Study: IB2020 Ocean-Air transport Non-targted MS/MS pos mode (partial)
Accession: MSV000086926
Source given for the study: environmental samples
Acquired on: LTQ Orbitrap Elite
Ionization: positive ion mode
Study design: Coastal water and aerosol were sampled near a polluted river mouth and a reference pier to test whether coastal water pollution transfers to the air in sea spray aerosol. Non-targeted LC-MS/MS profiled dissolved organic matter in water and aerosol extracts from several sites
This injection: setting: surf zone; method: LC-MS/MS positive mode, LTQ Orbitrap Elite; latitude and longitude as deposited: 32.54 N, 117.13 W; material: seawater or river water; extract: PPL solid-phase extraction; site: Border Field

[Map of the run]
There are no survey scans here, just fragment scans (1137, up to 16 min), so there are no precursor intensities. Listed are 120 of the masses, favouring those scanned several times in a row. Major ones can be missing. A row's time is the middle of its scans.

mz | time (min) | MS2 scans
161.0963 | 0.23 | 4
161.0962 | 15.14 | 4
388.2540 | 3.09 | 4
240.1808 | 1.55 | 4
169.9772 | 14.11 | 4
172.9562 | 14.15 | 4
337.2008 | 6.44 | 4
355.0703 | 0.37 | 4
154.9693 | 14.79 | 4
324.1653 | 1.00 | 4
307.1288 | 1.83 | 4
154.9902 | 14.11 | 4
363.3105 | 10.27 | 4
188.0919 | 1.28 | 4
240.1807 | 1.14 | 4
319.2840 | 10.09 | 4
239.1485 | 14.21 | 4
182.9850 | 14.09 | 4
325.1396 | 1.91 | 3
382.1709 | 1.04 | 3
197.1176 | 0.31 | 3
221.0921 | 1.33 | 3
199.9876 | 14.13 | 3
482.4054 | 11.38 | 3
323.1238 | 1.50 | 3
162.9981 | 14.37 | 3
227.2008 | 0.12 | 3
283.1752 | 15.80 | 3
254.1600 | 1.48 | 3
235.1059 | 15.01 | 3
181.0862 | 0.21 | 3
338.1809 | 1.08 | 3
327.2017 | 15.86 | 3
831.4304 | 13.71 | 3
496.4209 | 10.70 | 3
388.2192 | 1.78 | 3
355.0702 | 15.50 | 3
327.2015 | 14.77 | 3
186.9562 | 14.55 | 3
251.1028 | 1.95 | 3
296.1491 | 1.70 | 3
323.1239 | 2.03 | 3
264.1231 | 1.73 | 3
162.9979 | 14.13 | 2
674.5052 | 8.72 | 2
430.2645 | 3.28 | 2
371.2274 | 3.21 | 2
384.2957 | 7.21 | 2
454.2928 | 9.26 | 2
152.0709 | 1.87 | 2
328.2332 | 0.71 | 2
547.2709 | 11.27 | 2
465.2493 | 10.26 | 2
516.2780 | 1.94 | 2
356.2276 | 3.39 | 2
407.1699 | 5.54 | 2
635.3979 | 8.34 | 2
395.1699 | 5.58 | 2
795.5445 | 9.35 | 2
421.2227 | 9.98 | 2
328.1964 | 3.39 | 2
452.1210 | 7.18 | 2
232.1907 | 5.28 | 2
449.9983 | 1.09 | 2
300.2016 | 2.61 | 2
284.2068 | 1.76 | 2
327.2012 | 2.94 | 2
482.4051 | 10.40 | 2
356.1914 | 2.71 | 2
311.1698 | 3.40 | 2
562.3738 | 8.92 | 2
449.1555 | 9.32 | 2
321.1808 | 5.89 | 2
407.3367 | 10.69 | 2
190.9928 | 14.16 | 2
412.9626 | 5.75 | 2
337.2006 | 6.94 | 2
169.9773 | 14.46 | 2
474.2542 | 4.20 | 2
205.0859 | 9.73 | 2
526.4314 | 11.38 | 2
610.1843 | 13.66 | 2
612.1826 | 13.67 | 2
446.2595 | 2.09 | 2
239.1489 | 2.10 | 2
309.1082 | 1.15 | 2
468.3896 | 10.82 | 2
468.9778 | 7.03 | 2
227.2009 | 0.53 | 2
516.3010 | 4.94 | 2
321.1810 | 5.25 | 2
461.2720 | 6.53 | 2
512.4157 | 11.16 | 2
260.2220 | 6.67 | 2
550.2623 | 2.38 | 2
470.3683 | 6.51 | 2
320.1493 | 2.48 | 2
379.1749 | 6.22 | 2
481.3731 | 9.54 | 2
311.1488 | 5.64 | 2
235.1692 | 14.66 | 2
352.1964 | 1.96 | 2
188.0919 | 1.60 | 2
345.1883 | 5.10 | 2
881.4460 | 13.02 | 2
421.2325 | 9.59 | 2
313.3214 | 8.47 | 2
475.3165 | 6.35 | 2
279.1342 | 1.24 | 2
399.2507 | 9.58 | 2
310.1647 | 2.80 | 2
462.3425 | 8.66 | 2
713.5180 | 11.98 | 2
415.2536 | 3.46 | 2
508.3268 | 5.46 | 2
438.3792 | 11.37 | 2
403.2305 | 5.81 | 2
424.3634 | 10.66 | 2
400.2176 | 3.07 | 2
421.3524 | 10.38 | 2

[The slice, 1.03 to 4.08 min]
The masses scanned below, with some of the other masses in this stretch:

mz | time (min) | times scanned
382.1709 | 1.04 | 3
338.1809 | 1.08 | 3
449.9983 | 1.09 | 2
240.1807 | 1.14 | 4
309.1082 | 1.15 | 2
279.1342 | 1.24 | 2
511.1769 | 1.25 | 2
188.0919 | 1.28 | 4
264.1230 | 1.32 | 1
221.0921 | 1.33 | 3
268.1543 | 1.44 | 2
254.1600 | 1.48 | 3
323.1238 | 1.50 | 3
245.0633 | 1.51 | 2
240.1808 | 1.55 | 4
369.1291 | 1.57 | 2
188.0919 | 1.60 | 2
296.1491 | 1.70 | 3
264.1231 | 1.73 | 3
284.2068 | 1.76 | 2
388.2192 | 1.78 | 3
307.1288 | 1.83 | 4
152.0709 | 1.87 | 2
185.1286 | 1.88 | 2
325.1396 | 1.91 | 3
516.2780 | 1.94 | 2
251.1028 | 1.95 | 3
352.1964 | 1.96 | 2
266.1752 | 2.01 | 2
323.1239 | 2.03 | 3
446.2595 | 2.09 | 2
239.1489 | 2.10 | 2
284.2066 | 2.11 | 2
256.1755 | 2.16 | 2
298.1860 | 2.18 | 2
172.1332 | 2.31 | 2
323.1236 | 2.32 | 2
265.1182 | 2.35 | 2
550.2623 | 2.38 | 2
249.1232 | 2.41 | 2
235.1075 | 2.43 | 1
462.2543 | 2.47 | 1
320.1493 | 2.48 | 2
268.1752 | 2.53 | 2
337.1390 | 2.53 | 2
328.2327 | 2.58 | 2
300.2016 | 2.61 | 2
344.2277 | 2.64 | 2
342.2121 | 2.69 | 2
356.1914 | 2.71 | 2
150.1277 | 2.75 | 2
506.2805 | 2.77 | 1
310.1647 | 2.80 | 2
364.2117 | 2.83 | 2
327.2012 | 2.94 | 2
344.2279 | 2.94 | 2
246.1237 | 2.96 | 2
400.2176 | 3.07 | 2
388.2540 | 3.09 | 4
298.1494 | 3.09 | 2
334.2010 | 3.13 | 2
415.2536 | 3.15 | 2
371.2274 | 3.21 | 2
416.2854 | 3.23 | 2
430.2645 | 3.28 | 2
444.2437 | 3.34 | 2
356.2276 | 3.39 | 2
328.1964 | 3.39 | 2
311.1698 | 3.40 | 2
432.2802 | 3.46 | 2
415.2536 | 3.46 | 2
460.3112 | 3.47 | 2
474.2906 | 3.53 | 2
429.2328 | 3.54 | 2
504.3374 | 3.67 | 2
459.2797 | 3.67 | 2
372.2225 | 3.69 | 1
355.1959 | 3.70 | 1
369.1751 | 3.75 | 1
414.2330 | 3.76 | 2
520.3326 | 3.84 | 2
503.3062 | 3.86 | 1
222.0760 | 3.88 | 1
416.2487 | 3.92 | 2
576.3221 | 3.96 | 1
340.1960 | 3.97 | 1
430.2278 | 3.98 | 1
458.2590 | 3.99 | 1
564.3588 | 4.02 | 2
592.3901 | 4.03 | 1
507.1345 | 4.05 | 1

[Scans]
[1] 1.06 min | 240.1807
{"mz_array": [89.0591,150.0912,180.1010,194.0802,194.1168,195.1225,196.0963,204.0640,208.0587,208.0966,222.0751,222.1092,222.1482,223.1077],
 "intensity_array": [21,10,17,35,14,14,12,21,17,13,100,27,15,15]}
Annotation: Composition C10H26NO5+; not identified further. A better scan would help confirm this.

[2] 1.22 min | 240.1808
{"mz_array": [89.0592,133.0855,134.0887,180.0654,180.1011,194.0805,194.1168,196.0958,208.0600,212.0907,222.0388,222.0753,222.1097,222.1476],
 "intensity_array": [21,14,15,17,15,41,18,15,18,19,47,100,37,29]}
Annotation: Composition C10H26NO5+; not identified further. A better scan would help confirm this.

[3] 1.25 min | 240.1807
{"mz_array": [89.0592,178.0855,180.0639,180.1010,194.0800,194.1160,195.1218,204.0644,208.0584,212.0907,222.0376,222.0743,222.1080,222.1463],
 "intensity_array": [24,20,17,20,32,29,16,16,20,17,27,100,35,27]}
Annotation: Composition C10H26NO5+; not identified further. A better scan would help confirm this.

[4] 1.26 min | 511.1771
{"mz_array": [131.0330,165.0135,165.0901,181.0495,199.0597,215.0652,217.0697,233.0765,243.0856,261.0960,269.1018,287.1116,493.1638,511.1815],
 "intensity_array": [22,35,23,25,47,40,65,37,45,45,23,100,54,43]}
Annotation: Mass differences fit H2O to 493.1638.

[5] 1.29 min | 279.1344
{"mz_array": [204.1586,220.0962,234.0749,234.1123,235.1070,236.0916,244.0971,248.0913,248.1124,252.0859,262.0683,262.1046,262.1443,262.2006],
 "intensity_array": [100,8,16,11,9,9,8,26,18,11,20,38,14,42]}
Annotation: Mass differences fit CH5N to 248.0913, CH3NO to 234.1123, C2H7N to 234.0749.

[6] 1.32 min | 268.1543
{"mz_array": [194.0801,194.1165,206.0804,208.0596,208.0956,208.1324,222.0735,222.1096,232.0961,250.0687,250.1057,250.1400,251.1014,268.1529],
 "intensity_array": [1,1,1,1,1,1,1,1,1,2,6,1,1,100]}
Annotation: Composition C14H22NO4+; not identified further. A better scan would help confirm this.

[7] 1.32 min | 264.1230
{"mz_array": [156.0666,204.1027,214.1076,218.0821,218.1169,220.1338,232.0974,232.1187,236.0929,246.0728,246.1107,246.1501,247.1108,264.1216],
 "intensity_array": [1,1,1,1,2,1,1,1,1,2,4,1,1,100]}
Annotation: Composition C14H18NO4+; not identified further. A better scan would help confirm this.

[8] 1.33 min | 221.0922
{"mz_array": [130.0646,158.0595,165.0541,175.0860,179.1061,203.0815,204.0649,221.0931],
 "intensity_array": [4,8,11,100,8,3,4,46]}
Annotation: Tentatively Oxindolylalanine, NC(CC1C(=O)Nc2ccccc21)C(=O)O (C11H12N2O3, [M+H]+). (p = 0.62).
Ranked candidates for C11H12N2O3 [M+H]+: Oxindolylalanine, NC(CC1C(=O)Nc2ccccc21)C(=O)O, p=62%; O=C(O)C1CC2c3ccccc3NOC2N1, p=4%; 2-(3-amino-2-oxo-3,4-dihydro-1H-quinolin-4-yl)acetic acid, NC1C(=O)Nc2ccccc2C1CC(=O)O, p=4%; O=C(O)C1CC2(O)c3ccccc3NC2N1, p=3%; none of these, p=27%
Fragment ions: m/z 221.0931 precursor; m/z 204.0649 C11H10NO3+ (NH3 lost); m/z 175.0860 C10H11N2O+ (CH2O2 lost); m/z 165.0541 C9H9O3+ (C2H4N2 lost); m/z 158.0595 C10H8NO+ (CH5NO2 lost); m/z 130.0646 C9H8N+ (C2H5NO3 lost)

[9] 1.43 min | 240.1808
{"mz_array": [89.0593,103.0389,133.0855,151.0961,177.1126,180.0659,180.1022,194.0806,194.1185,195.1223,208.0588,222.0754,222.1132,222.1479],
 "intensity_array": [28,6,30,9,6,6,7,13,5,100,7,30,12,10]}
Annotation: Tentatively 3,6,9,12-Tetraoxatetradecan-1-ol, CCOCCOCCOCCOCCO (C10H22O5, [M+NH4]+). (p = 0.62).
Ranked candidates for C10H22O5 [M+NH4]+: 3,6,9,12-Tetraoxatetradecan-1-ol, CCOCCOCCOCCOCCO, p=62%; none of these, p=38%
Fragment ions: m/z 195.1223 C8H19O5+ (C2H7N lost); m/z 151.0961 C6H15O4+ (C4H11NO lost); m/z 103.0389 C4H7O3+; m/z 89.0593 C4H9O2+

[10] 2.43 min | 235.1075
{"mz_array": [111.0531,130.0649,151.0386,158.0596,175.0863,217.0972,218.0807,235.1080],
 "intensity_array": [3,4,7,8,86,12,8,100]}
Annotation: C12H15N2O3+; most likely C12H14N2O3 as [M+H]+. No structure assigned. (p = 0.89).
Ranked candidates for C12H14N2O3 [M+H]+: COC(=O)C(N)CC1C(=O)Nc2ccccc21 (in silico), p=15%; COC(=O)CC1c2ccccc2NC(=O)C1N, p=5%; COC(=O)C1CC2c3ccccc3NOC2N1, p=5%; COC(=O)C1CC2(O)c3ccccc3NC2N1, p=5%; none of these, p=70%
Fragment ions: m/z 235.1080 precursor; m/z 218.0807 C12H12NO3+ (NH3 lost); m/z 217.0972 C12H13N2O2+ (H2O lost); m/z 175.0863 C10H11N2O+ (C2H4O2 lost); m/z 158.0596 C10H8NO+ (C2H7NO2 lost); m/z 151.0386 C8H7O3+ (C4H8N2 lost); m/z 130.0649 C9H8N+ (C3H7NO3 lost)

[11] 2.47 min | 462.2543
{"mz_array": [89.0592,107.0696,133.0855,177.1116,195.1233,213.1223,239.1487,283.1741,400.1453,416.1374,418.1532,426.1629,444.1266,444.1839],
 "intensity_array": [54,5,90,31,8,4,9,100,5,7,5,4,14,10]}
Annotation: C18H40NO12+; most likely C18H36O12 as [M+NH4]+. No structure assigned. (p = 0.95). Likely class: Organooxygen compounds.
Ranked candidates for C18H36O12 [M+NH4]+: OCCOCCOCCOCCOCCOCCOC1OC(CO)C(O)C(O)C1O (in silico), p=20%; none of these, p=80%
Fragment ions: m/z 283.1741 C12H27O7+ (C6H13NO5 lost); m/z 239.1487 C10H23O6+; m/z 177.1116 C8H17O4+; m/z 133.0855 C6H13O3+; m/z 107.0696 C4H11O3+; m/z 89.0592 C4H9O2+

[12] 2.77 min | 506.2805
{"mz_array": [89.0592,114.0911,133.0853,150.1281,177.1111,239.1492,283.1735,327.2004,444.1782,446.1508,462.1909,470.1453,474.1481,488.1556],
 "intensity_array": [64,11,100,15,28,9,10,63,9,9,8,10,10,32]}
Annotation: C20H44NO13+; most likely C20H40O13 as [M+NH4]+. No structure assigned. (p = 0.90). Likely class: Organooxygen compounds.
Ranked candidates for C20H40O13 [M+NH4]+: OCCOCCOCCOCCOCCOCCOCCOC1OC(CO)C(O)C(O)C1O (in silico), p=20%; none of these, p=80%
Fragment ions: m/z 327.2004 C14H31O8+ (C6H13NO5 lost); m/z 283.1735 C12H27O7+; m/z 177.1111 C8H17O4+; m/z 150.1281 C10H16N+; m/z 133.0853 C6H13O3+; m/z 89.0592 C4H9O2+

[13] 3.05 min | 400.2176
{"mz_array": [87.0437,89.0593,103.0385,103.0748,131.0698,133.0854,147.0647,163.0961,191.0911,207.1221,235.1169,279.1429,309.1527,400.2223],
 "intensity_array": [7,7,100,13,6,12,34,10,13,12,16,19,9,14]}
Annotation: C16H34NO10+; most likely C16H30O10 as [M+NH4]+. No structure assigned. (p = 0.92). Likely class: Carboxylic acids and derivatives.
Ranked candidates for C16H30O10 [M+NH4]+: COC(=O)CCOCCOCCOCCOCCOCCOCC(=O)O, p=14%; CCOC(=O)COCCOCCOCCOCCOCCOCC(=O)O (in silico), p=11%; none of these, p=75%
Fragment ions: m/z 309.1527 C13H25O8+ (C3H9NO2 lost); m/z 279.1429 C12H23O7+ (C4H11NO3 lost); m/z 235.1169 C10H19O6+ (C6H15NO4 lost); m/z 207.1221 C9H19O5+ (C7H15NO5 lost); m/z 191.0911 C8H15O5+; m/z 163.0961 C7H15O4+; m/z 147.0647 C6H11O4+; m/z 133.0854 C6H13O3+; m/z 131.0698 C6H11O3+; m/z 103.0748 C5H11O2+; m/z 103.0385 C4H7O3+; m/z 89.0593 C4H9O2+; m/z 87.0437 C4H7O2+

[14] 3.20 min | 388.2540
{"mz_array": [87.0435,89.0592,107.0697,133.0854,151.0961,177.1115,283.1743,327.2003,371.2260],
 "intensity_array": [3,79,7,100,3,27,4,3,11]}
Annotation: [M+NH4]+ of C16H34O9: Octaethylene glycol, OCCOCCOCCOCCOCCOCCOCCOCCO. (p = 0.90). Likely class: Organooxygen compounds.
Ranked candidates for C16H34O9 [M+NH4]+: Octaethylene glycol, OCCOCCOCCOCCOCCOCCOCCOCCO, p=90%; none of these, p=10%
Fragment ions: m/z 371.2260 C16H35O9+ (NH3 lost); m/z 177.1115 C8H17O4+ from *CCOCCOCCOCCO; m/z 133.0854 C6H13O3+ from *CCOCCOCCO; m/z 107.0697 C4H11O3+ from *OCCOCCO; m/z 89.0592 C4H9O2+ from *CCOCCO

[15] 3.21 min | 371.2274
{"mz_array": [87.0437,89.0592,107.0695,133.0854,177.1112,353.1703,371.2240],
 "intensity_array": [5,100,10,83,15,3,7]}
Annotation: [M+H]+ of C16H34O9: Octaethylene glycol, OCCOCCOCCOCCOCCOCCOCCOCCO, or an isomer much like it. (p = 0.93). Likely class: Organooxygen compounds.
Ranked candidates for C16H34O9 [M+H]+: Octaethylene glycol, OCCOCCOCCOCCOCCOCCOCCOCCO, p=46%; none of these, p=54%
Fragment ions: m/z 371.2240 precursor; m/z 177.1112 C8H17O4+ (C8H18O5 lost); m/z 133.0854 C6H13O3+; m/z 107.0695 C4H11O3+; m/z 89.0592 C4H9O2+; m/z 87.0437 C4H7O2+

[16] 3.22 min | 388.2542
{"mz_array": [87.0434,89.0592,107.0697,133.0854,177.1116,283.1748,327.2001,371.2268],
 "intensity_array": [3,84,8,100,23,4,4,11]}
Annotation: [M+NH4]+ of C16H34O9: Octaethylene glycol, OCCOCCOCCOCCOCCOCCOCCOCCO. (p = 0.90). Likely class: Organooxygen compounds.
Ranked candidates for C16H34O9 [M+NH4]+: Octaethylene glycol, OCCOCCOCCOCCOCCOCCOCCOCCO, p=90%; none of these, p=10%
Fragment ions: m/z 371.2268 C16H35O9+ (NH3 lost); m/z 283.1748 C12H27O7+ from *OCCOCCOCCOCCOCCOCCO; m/z 177.1116 C8H17O4+ from *CCOCCOCCOCCO; m/z 133.0854 C6H13O3+ from *CCOCCOCCO; m/z 107.0697 C4H11O3+ from *OCCOCCO; m/z 89.0592 C4H9O2+ from *CCOCCO

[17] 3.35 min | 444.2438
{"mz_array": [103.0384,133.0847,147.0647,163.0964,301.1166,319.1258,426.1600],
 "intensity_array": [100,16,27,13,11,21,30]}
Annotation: C18H38NO11+; most likely C18H34O11 as [M+NH4]+. No structure assigned. (p = 0.91).
Ranked candidates for C18H34O11 [M+NH4]+: CC(=O)OCCOCCOCCOCCOCCOCCOCCOCC(=O)O, p=12%; none of these, p=88%
Fragment ions: m/z 163.0964 C7H15O4+; m/z 147.0647 C6H11O4+; m/z 133.0847 C6H13O3+; m/z 103.0384 C4H7O3+

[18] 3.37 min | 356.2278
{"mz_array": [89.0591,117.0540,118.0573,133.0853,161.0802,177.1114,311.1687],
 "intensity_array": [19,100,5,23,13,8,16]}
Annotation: C15H34NO8+; most likely C15H30O8 as [M+NH4]+. No structure assigned. (p = 0.96).
Fragment ions: m/z 311.1687 C13H27O8+ (C2H7N lost); m/z 177.1114 C8H17O4+ (C7H17NO4 lost); m/z 161.0802 C7H13O4+; m/z 133.0853 C6H13O3+; m/z 117.0540 C5H9O3+; m/z 89.0591 C4H9O2+

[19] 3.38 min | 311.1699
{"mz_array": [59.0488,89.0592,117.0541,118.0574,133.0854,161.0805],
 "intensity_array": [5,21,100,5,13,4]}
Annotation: Composition C13H27O8+; not identified further. (p = 1.00). Likely class: Carboxylic acids and derivatives.
Fragment ions: m/z 161.0805 C7H13O4+ (C6H14O4 lost); m/z 133.0854 C6H13O3+ (C7H14O5 lost); m/z 117.0541 C5H9O3+ (C8H18O5 lost); m/z 89.0592 C4H9O2+; m/z 59.0488 C3H7O+

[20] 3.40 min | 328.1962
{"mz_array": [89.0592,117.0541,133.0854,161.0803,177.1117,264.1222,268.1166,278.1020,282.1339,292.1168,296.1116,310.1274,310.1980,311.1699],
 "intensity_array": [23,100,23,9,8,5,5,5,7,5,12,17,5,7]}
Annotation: Tentatively COC(=O)COCCOCCOCCOCCOCCO (C13H26O8, [M+NH4]+). (p = 0.70). Likely class: Carboxylic acids and derivatives.
Ranked candidates for C13H26O8 [M+NH4]+: COC(=O)COCCOCCOCCOCCOCCO, p=70%; none of these, p=30%
Fragment ions: m/z 311.1699 C13H27O8+ (NH3 lost); m/z 177.1117 C8H17O4+ (C5H13NO4 lost); m/z 161.0803 C7H13O4+; m/z 133.0854 C6H13O3+ (C7H17NO5 lost); m/z 117.0541 C5H9O3+; m/z 89.0592 C4H9O2+

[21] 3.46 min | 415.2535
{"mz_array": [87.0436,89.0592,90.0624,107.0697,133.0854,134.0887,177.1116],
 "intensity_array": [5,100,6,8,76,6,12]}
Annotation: Formula C18H38O10, ion [M+H]+. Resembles Nonaethylene glycol (C(COCCOCCOCCOCCOCCOCCO)OCCOCCO) but not peak for peak; possibly an isomer. Compound class: Organic oxygen compounds / Organooxygen compounds.
Fragment ions: m/z 177.1116 C8H17O4+; m/z 133.0854 C6H13O3+; m/z 107.0697 C4H11O3+; m/z 89.0592 C4H9O2+; m/z 87.0436 C4H7O2+

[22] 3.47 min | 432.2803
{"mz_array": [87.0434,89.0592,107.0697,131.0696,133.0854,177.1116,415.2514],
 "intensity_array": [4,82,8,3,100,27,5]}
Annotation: Comes out with scan 21, and together they fit one molecule, C18H38O10, as [M+H]+ there and [M+NH4]+ here. [M+NH4]+ of C18H38O10, probably Nonaethylene glycol, OCCOCCOCCOCCOCCOCCOCCOCCOCCO. (p = 0.88). Likely class: Organooxygen compounds.
Ranked candidates for C18H38O10 [M+NH4]+: Nonaethylene glycol, OCCOCCOCCOCCOCCOCCOCCOCCOCCO, p=88%; none of these, p=12%
Fragment ions: m/z 415.2514 C18H39O10+ (NH3 lost); m/z 177.1116 C8H17O4+ from *CCOCCOCCOCCO; m/z 133.0854 C6H13O3+ from *CCOCCOCCO; m/z 107.0697 C4H11O3+ from *OCCOCCO; m/z 89.0592 C4H9O2+ from *CCOCCO; m/z 87.0434 C4H7O2+

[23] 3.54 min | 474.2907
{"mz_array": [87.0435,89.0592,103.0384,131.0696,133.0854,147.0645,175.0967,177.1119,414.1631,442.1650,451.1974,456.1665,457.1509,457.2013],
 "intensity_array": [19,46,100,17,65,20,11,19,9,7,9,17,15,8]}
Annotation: C20H44NO11+; most likely C20H40O11 as [M+NH4]+. No structure assigned. (p = 0.95).
Ranked candidates for C20H40O11 [M+NH4]+: CCOC(=O)COCCOCCOCCOCCOCCOCCOCCOCCO (in silico), p=19%; none of these, p=81%
Fragment ions: m/z 177.1119 C8H17O4+; m/z 175.0967 C8H15O4+; m/z 147.0645 C6H11O4+; m/z 133.0854 C6H13O3+; m/z 131.0696 C6H11O3+; m/z 103.0384 C4H7O3+; m/z 89.0592 C4H9O2+; m/z 87.0435 C4H7O2+

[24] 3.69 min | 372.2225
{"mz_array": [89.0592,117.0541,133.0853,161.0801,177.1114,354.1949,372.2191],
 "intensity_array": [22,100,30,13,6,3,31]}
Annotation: [M+NH4]+ of C15H30O9, probably COC(=O)COCCOCCOCCOCCOCCOCCO. (p = 0.73). Likely class: Carboxylic acids and derivatives.
Ranked candidates for C15H30O9 [M+NH4]+: COC(=O)COCCOCCOCCOCCOCCOCCO, p=73%; O=C(O)CCOCCOCCOCCOCCOCCOCCO, p=5%; none of these, p=22%
Fragment ions: m/z 372.2191 precursor; m/z 177.1114 C8H17O4+ from *CCOCCOCCOCCO; m/z 161.0801 C7H13O4+; m/z 133.0853 C6H13O3+ from *CCOCCOCCO; m/z 117.0541 C5H9O3+; m/z 89.0592 C4H9O2+ from *CCOCCO

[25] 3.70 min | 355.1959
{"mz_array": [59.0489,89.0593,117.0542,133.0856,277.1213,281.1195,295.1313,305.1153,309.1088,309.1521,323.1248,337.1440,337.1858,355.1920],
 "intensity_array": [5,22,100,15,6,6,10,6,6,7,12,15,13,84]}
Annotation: Appears at about the same time as scan 24, and together they fit one molecule, C15H30O9, as [M+NH4]+ there and [M+H]+ here. From this scan alone: Candidate ion formulas, none certain: C15H31O9+, score 0.80. Top candidate: [M+H]+ of C15H30O9. Under C15H31O9+: peaks explained: 133.0856 C6H13O3+, 117.0542 C5H9O3+, 89.0593 C4H9O2+, 59.0489 C3H7O+.

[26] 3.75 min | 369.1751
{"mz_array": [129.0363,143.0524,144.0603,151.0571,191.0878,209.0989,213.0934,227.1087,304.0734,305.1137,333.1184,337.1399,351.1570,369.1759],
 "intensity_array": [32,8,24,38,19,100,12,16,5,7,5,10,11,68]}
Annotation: Composition C15H29O10+; not identified further. A better scan would help confirm this.

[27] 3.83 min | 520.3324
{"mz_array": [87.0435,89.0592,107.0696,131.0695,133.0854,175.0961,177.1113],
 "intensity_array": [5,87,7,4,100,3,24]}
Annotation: [M+NH4]+ of undecaethylene glycol (C22H46O12); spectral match. OCCOCCOCCOCCOCCOCCOCCOCCOCCOCCOCCO. (Organic oxygen compounds / Organooxygen compounds).
Fragment ions: m/z 177.1113 C8H17O4+ from *CCOCCOCCOCCO; m/z 175.0961 C8H15O4+; m/z 133.0854 C6H13O3+ from *CCOCCOCCO; m/z 131.0695 C6H11O3+; m/z 89.0592 C4H9O2+ from *CCOCCO; m/z 87.0435 C4H7O2+

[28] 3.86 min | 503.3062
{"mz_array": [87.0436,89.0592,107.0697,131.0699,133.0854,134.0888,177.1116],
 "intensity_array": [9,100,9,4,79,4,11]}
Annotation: Comes out with scan 27, and the two masses fit one molecule, C22H46O12, as [M+NH4]+ there and [M+H]+ here. Level 2: undecaethylene glycol | C22H46O12 | [M+H]+ | OCCOCCOCCOCCOCCOCCOCCOCCOCCOCCOCCO. Compound class: Organic oxygen compounds / Organooxygen compounds.
Fragment ions: m/z 177.1116 C8H17O4+ from *CCOCCOCCOCCO; m/z 133.0854 C6H13O3+ from *CCOCCOCCO; m/z 131.0699 C6H11O3+; m/z 107.0697 C4H11O3+ from *OCCOCCO; m/z 89.0592 C4H9O2+ from *CCOCCO; m/z 87.0436 C4H7O2+

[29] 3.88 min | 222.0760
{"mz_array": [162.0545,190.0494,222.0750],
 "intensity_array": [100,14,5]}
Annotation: C11H12NO4+; most likely C11H11NO4 as [M+H]+. No structure assigned. (p = 0.78).
Fragment ions: m/z 222.0750 precursor; m/z 190.0494 C10H8NO3+ (CH4O lost); m/z 162.0545 C9H8NO2+ (C2H4O2 lost)

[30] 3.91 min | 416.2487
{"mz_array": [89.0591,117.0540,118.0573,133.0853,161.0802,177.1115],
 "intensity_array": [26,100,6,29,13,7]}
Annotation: [M+NH4]+ of C17H34O10, probably COC(=O)COCCOCCOCCOCCOCCOCCOCCO. (p = 0.70). Likely class: Carboxylic acids and derivatives.
Ranked candidates for C17H34O10 [M+NH4]+: COC(=O)COCCOCCOCCOCCOCCOCCOCCO, p=70%; O=C(O)CCOCCOCCOCCOCCOCCOCCOCCO, p=4%; none of these, p=26%
Fragment ions: m/z 177.1115 C8H17O4+ from *CCOCCOCCOCCO; m/z 161.0802 C7H13O4+; m/z 133.0853 C6H13O3+ from *CCOCCOCCO; m/z 117.0540 C5H9O3+; m/z 89.0591 C4H9O2+ from *CCOCCO

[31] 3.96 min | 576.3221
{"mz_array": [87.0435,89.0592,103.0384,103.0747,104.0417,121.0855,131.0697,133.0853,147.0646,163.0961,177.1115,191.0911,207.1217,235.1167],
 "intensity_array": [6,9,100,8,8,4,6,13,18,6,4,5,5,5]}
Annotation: Tentatively COC(=O)CCOCCOCCOCCOCCOCCOCCOCCOCCOCCOCC(=O)O or a related isomer (C24H46O14, [M+NH4]+). (p = 0.50). Likely class: Carboxylic acids and derivatives.
Ranked candidates for C24H46O14 [M+NH4]+: COC(=O)CCOCCOCCOCCOCCOCCOCCOCCOCCOCCOCC(=O)O, p=27%; O=CCOCCOCCOCCOCCOCCOCCOCCOCCOCCOCCOCC(=O)O, p=14%; CC(=O)OCCOCCOCCOCCOCCOCCOCCOCCOCCOCCOCC(=O)O, p=14%; COC(=O)COCCOCCOCCOCCOCCOCCOCCOCCOCCOCC(=O)OC, p=4%; none of these, p=41%
Fragment ions: m/z 235.1167 C10H19O6+; m/z 207.1217 C9H19O5+; m/z 191.0911 C8H15O5+; m/z 177.1115 C8H17O4+; m/z 163.0961 C7H15O4+; m/z 147.0646 C6H11O4+; m/z 133.0853 C6H13O3+; m/z 131.0697 C6H11O3+; m/z 103.0747 C5H11O2+; m/z 103.0384 C4H7O3+; m/z 89.0592 C4H9O2+; m/z 87.0435 C4H7O2+

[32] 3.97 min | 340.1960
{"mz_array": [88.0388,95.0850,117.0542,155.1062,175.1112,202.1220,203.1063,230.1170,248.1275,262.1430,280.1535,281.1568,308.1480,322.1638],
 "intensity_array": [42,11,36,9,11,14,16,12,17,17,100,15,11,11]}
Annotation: Tentative composition C14H30NO8+. A better scan would help confirm this.

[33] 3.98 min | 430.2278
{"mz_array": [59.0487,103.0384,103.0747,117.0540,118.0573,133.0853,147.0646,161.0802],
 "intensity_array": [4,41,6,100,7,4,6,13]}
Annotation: [M+NH4]+ of C17H32O11, probably COC(=O)COCCOCCOCCOCCOCCOCCOCC(=O)O. (p = 0.74). Likely class: Carboxylic acids and derivatives.
Ranked candidates for C17H32O11 [M+NH4]+: COC(=O)COCCOCCOCCOCCOCCOCCOCC(=O)O, p=74%; none of these, p=26%
Fragment ions: m/z 161.0802 C7H13O4+ from *CCOCCOCC(=O)OC; m/z 147.0646 C6H11O4+; m/z 117.0540 C5H9O3+ from *CCOCC(=O)OC; m/z 103.0747 C5H11O2+; m/z 103.0384 C4H7O3+

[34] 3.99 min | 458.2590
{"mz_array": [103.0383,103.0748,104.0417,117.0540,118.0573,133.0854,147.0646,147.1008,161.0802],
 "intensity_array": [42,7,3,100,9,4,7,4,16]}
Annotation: Tentatively COC(=O)CCOCCOCCOCCOCCOCCOCCOCC(=O)OC or a related isomer (C19H36O11, [M+NH4]+). (p = 0.51). Likely class: Carboxylic acids and derivatives.
Ranked candidates: COC(=O)CCOCCOCCOCCOCCOCCOCCOCC(=O)OC as [M+NH4]+, p=34%; NOCCOCCOCCOCCOCCOCCOCCOCCOCCC(=O)O as [M+H]+, p=16%; COC(=O)CCOCCOCCOCCOCCOCCOCCOCCC(=O)O as [M+NH4]+, p=3%; none of these, p=47%
Fragment ions: m/z 161.0802 C7H13O4+; m/z 147.0646 C6H11O4+; m/z 133.0854 C6H13O3+; m/z 117.0540 C5H9O3+; m/z 103.0748 C5H11O2+; m/z 103.0383 C4H7O3+

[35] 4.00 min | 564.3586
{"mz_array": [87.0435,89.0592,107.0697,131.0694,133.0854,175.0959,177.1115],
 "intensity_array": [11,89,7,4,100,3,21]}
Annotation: Level 3: C24H50O13 | [M+NH4]+ | dodecaethylene glycol or isomer | OCCOCCOCCOCCOCCOCCOCCOCCOCCOCCOCCOCCO. Class: Organooxygen compounds.
Fragment ions: m/z 177.1115 C8H17O4+; m/z 175.0959 C8H15O4+; m/z 133.0854 C6H13O3+; m/z 131.0694 C6H11O3+; m/z 89.0592 C4H9O2+; m/z 87.0435 C4H7O2+

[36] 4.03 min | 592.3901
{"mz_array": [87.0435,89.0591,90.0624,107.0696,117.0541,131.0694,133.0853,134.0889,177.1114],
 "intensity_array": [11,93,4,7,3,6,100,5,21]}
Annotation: C26H58NO13+; most likely C26H54O13 as [M+NH4]+. No structure assigned. (p = 0.77). Likely class: Organooxygen compounds.
Ranked candidates for C26H54O13 [M+NH4]+: CCOCCOCCOCCOCCOCCOCCOCCOCCOCCOCCOCCOCCO, p=43%; OCCOCCOCCOCCOCCOCCCCOCCOCCOCCOCCOCCOCCO, p=5%; none of these, p=52%
Fragment ions: m/z 177.1114 C8H17O4+; m/z 133.0853 C6H13O3+; m/z 131.0694 C6H11O3+; m/z 107.0696 C4H11O3+; m/z 89.0591 C4H9O2+; m/z 87.0435 C4H7O2+

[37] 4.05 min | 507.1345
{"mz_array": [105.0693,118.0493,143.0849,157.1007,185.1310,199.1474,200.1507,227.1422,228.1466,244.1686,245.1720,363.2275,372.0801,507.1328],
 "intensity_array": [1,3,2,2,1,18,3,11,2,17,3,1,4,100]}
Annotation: Low-mass fragments fit 157.1007 C12H13+, 143.0849 C11H11+, 118.0493 C4H8NO3+.

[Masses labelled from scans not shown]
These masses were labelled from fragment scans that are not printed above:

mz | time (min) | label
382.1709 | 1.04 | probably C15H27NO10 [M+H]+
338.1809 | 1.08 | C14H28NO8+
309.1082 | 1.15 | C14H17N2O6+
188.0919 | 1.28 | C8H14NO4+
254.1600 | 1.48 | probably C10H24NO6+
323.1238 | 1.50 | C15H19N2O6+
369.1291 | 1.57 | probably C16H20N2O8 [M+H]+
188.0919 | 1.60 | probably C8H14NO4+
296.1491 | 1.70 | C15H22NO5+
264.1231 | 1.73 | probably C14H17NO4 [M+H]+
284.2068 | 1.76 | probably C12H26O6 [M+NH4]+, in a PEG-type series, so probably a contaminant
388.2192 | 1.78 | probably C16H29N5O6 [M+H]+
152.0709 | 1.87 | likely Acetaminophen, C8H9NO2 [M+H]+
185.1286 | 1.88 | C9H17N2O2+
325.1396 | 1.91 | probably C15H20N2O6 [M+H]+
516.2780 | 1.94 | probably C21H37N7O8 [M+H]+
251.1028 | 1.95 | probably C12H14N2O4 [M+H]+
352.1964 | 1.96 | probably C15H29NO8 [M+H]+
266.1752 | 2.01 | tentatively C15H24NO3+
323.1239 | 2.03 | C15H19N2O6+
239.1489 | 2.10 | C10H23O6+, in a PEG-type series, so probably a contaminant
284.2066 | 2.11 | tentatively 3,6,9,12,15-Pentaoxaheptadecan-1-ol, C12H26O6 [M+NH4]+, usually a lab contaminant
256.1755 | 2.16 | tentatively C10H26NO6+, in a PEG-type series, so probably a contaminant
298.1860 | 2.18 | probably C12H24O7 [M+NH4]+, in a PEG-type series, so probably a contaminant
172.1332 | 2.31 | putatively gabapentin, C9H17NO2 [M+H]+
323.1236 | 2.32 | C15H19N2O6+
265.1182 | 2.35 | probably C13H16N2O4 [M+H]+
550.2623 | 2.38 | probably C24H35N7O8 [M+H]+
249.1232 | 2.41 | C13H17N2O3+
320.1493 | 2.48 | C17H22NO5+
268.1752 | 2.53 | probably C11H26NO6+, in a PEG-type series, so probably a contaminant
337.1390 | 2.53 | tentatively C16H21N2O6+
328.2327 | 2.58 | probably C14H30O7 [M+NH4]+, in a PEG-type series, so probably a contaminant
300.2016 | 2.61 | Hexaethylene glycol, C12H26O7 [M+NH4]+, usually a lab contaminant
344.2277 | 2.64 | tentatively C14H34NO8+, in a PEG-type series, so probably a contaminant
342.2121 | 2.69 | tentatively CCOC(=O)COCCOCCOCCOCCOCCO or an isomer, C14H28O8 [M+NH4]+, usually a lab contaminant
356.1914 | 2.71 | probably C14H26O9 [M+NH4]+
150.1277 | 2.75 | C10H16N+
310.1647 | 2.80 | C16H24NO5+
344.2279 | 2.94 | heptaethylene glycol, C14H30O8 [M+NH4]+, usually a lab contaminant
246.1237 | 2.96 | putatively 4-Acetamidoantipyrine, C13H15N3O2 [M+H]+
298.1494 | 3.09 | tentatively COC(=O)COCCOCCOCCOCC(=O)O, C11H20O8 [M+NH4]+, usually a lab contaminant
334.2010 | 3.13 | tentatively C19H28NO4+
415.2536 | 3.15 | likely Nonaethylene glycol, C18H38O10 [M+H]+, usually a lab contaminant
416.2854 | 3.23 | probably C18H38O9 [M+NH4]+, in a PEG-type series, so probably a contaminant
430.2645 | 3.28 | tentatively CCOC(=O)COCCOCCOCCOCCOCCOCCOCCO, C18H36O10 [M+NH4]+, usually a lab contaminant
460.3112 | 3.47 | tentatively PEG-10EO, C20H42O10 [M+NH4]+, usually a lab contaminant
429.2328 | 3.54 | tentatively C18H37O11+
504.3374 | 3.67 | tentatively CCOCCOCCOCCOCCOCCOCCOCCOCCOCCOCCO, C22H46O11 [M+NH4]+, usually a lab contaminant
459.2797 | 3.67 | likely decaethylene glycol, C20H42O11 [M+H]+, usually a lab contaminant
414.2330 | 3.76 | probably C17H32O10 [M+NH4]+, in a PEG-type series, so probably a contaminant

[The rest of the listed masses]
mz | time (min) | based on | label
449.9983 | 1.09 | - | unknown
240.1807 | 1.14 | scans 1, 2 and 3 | probably C10H26NO5+
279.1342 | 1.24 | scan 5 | unknown
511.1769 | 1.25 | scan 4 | unknown
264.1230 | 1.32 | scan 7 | probably C14H18NO4+
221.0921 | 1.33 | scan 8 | tentatively Oxindolylalanine, C11H12N2O3 [M+H]+
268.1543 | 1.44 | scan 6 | probably C14H22NO4+
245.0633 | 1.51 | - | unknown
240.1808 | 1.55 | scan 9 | tentatively 3,6,9,12-Tetraoxatetradecan-1-ol, C10H22O5 [M+NH4]+, usually a lab contaminant
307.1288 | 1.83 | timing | probably [M+H-H2O]+ of the molecule that gives 325.1396 (C15H20N2O6)
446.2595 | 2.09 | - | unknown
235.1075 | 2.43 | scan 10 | probably C12H14N2O3 [M+H]+
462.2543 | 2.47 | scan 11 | probably C18H36O12 [M+NH4]+
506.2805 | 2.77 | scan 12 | probably C20H40O13 [M+NH4]+
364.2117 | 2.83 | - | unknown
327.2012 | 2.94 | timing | probably [M+H]+ of the molecule that gives 344.2279 (heptaethylene glycol), usually a lab contaminant
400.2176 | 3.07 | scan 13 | probably C16H30O10 [M+NH4]+
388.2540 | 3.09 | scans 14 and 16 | Octaethylene glycol, C16H34O9 [M+NH4]+, usually a lab contaminant
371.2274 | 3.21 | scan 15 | Octaethylene glycol or an isomer, C16H34O9 [M+H]+, usually a lab contaminant
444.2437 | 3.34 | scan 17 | probably C18H34O11 [M+NH4]+
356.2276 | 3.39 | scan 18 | probably C15H30O8 [M+NH4]+, in a PEG-type series, so probably a contaminant
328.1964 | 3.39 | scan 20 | tentatively COC(=O)COCCOCCOCCOCCOCCO, C13H26O8 [M+NH4]+, usually a lab contaminant
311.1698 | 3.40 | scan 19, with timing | probably [M+H]+ of the molecule that gives 328.1964 (tentatively COC(=O)COCCOCCOCCOCCOCCO), usually a lab contaminant
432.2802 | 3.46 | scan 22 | likely Nonaethylene glycol, C18H38O10 [M+NH4]+, usually a lab contaminant
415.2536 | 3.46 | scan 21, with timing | probably [M+H]+ of the molecule that gives 432.2802 (likely Nonaethylene glycol), usually a lab contaminant
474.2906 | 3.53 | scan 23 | probably C20H40O11 [M+NH4]+, in a PEG-type series, so probably a contaminant
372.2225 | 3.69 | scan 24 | likely COC(=O)COCCOCCOCCOCCOCCOCCO, C15H30O9 [M+NH4]+, usually a lab contaminant
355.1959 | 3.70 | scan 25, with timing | probably [M+H]+ of the molecule that gives 372.2225 (likely COC(=O)COCCOCCOCCOCCOCCOCCO), usually a lab contaminant
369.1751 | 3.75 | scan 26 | probably C15H29O10+
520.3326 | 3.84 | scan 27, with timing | probably [M+NH4]+ of the molecule that gives 503.3062 (putatively undecaethylene glycol), usually a lab contaminant
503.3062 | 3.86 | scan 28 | putatively undecaethylene glycol, C22H46O12 [M+H]+, usually a lab contaminant
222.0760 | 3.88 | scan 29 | probably C11H11NO4 [M+H]+
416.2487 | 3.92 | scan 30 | likely COC(=O)COCCOCCOCCOCCOCCOCCOCCO, C17H34O10 [M+NH4]+, usually a lab contaminant
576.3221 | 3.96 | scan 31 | tentatively COC(=O)CCOCCOCCOCCOCCOCCOCCOCCOCCOCCOCC(=O)O or an isomer, C24H46O14 [M+NH4]+, usually a lab contaminant
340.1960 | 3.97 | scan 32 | tentatively C14H30NO8+
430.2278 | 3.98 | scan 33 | likely COC(=O)COCCOCCOCCOCCOCCOCCOCC(=O)O, C17H32O11 [M+NH4]+, usually a lab contaminant
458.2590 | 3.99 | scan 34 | tentatively COC(=O)CCOCCOCCOCCOCCOCCOCCOCC(=O)OC or an isomer, C19H36O11 [M+NH4]+, usually a lab contaminant
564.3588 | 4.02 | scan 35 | tentatively dodecaethylene glycol or an isomer, C24H50O13 [M+NH4]+, usually a lab contaminant
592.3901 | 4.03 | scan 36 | probably C26H54O13 [M+NH4]+, in a PEG-type series, so probably a contaminant
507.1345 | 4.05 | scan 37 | unknown

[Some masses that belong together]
- At 1.91 min, 2 masses probably come from one molecule, C15H20N2O6: 325.1396 [M+H]+ and 307.1288 [M+H-H2O]+.
- At 2.94 min, 2 masses probably come from one molecule, heptaethylene glycol (C14H30O8), usually a lab contaminant: 344.2279 [M+NH4]+ and 327.2012 [M+H]+.
- At 3.39 min, 2 masses probably come from one molecule, tentatively COC(=O)COCCOCCOCCOCCOCCO (C13H26O8), usually a lab contaminant: 328.1964 [M+NH4]+ and 311.1698 [M+H]+.
- At 3.46 min, 2 masses probably come from one molecule, likely Nonaethylene glycol (C18H38O10), usually a lab contaminant: 432.2802 [M+NH4]+ and 415.2536 [M+H]+.
- At 3.69 min, 2 masses probably come from one molecule, likely COC(=O)COCCOCCOCCOCCOCCOCCO (C15H30O9), usually a lab contaminant: 372.2225 [M+NH4]+ and 355.1959 [M+H]+.
- At 3.86 min, 2 masses probably come from one molecule, putatively undecaethylene glycol (C22H46O12), usually a lab contaminant: 503.3062 [M+H]+ and 520.3326 [M+NH4]+.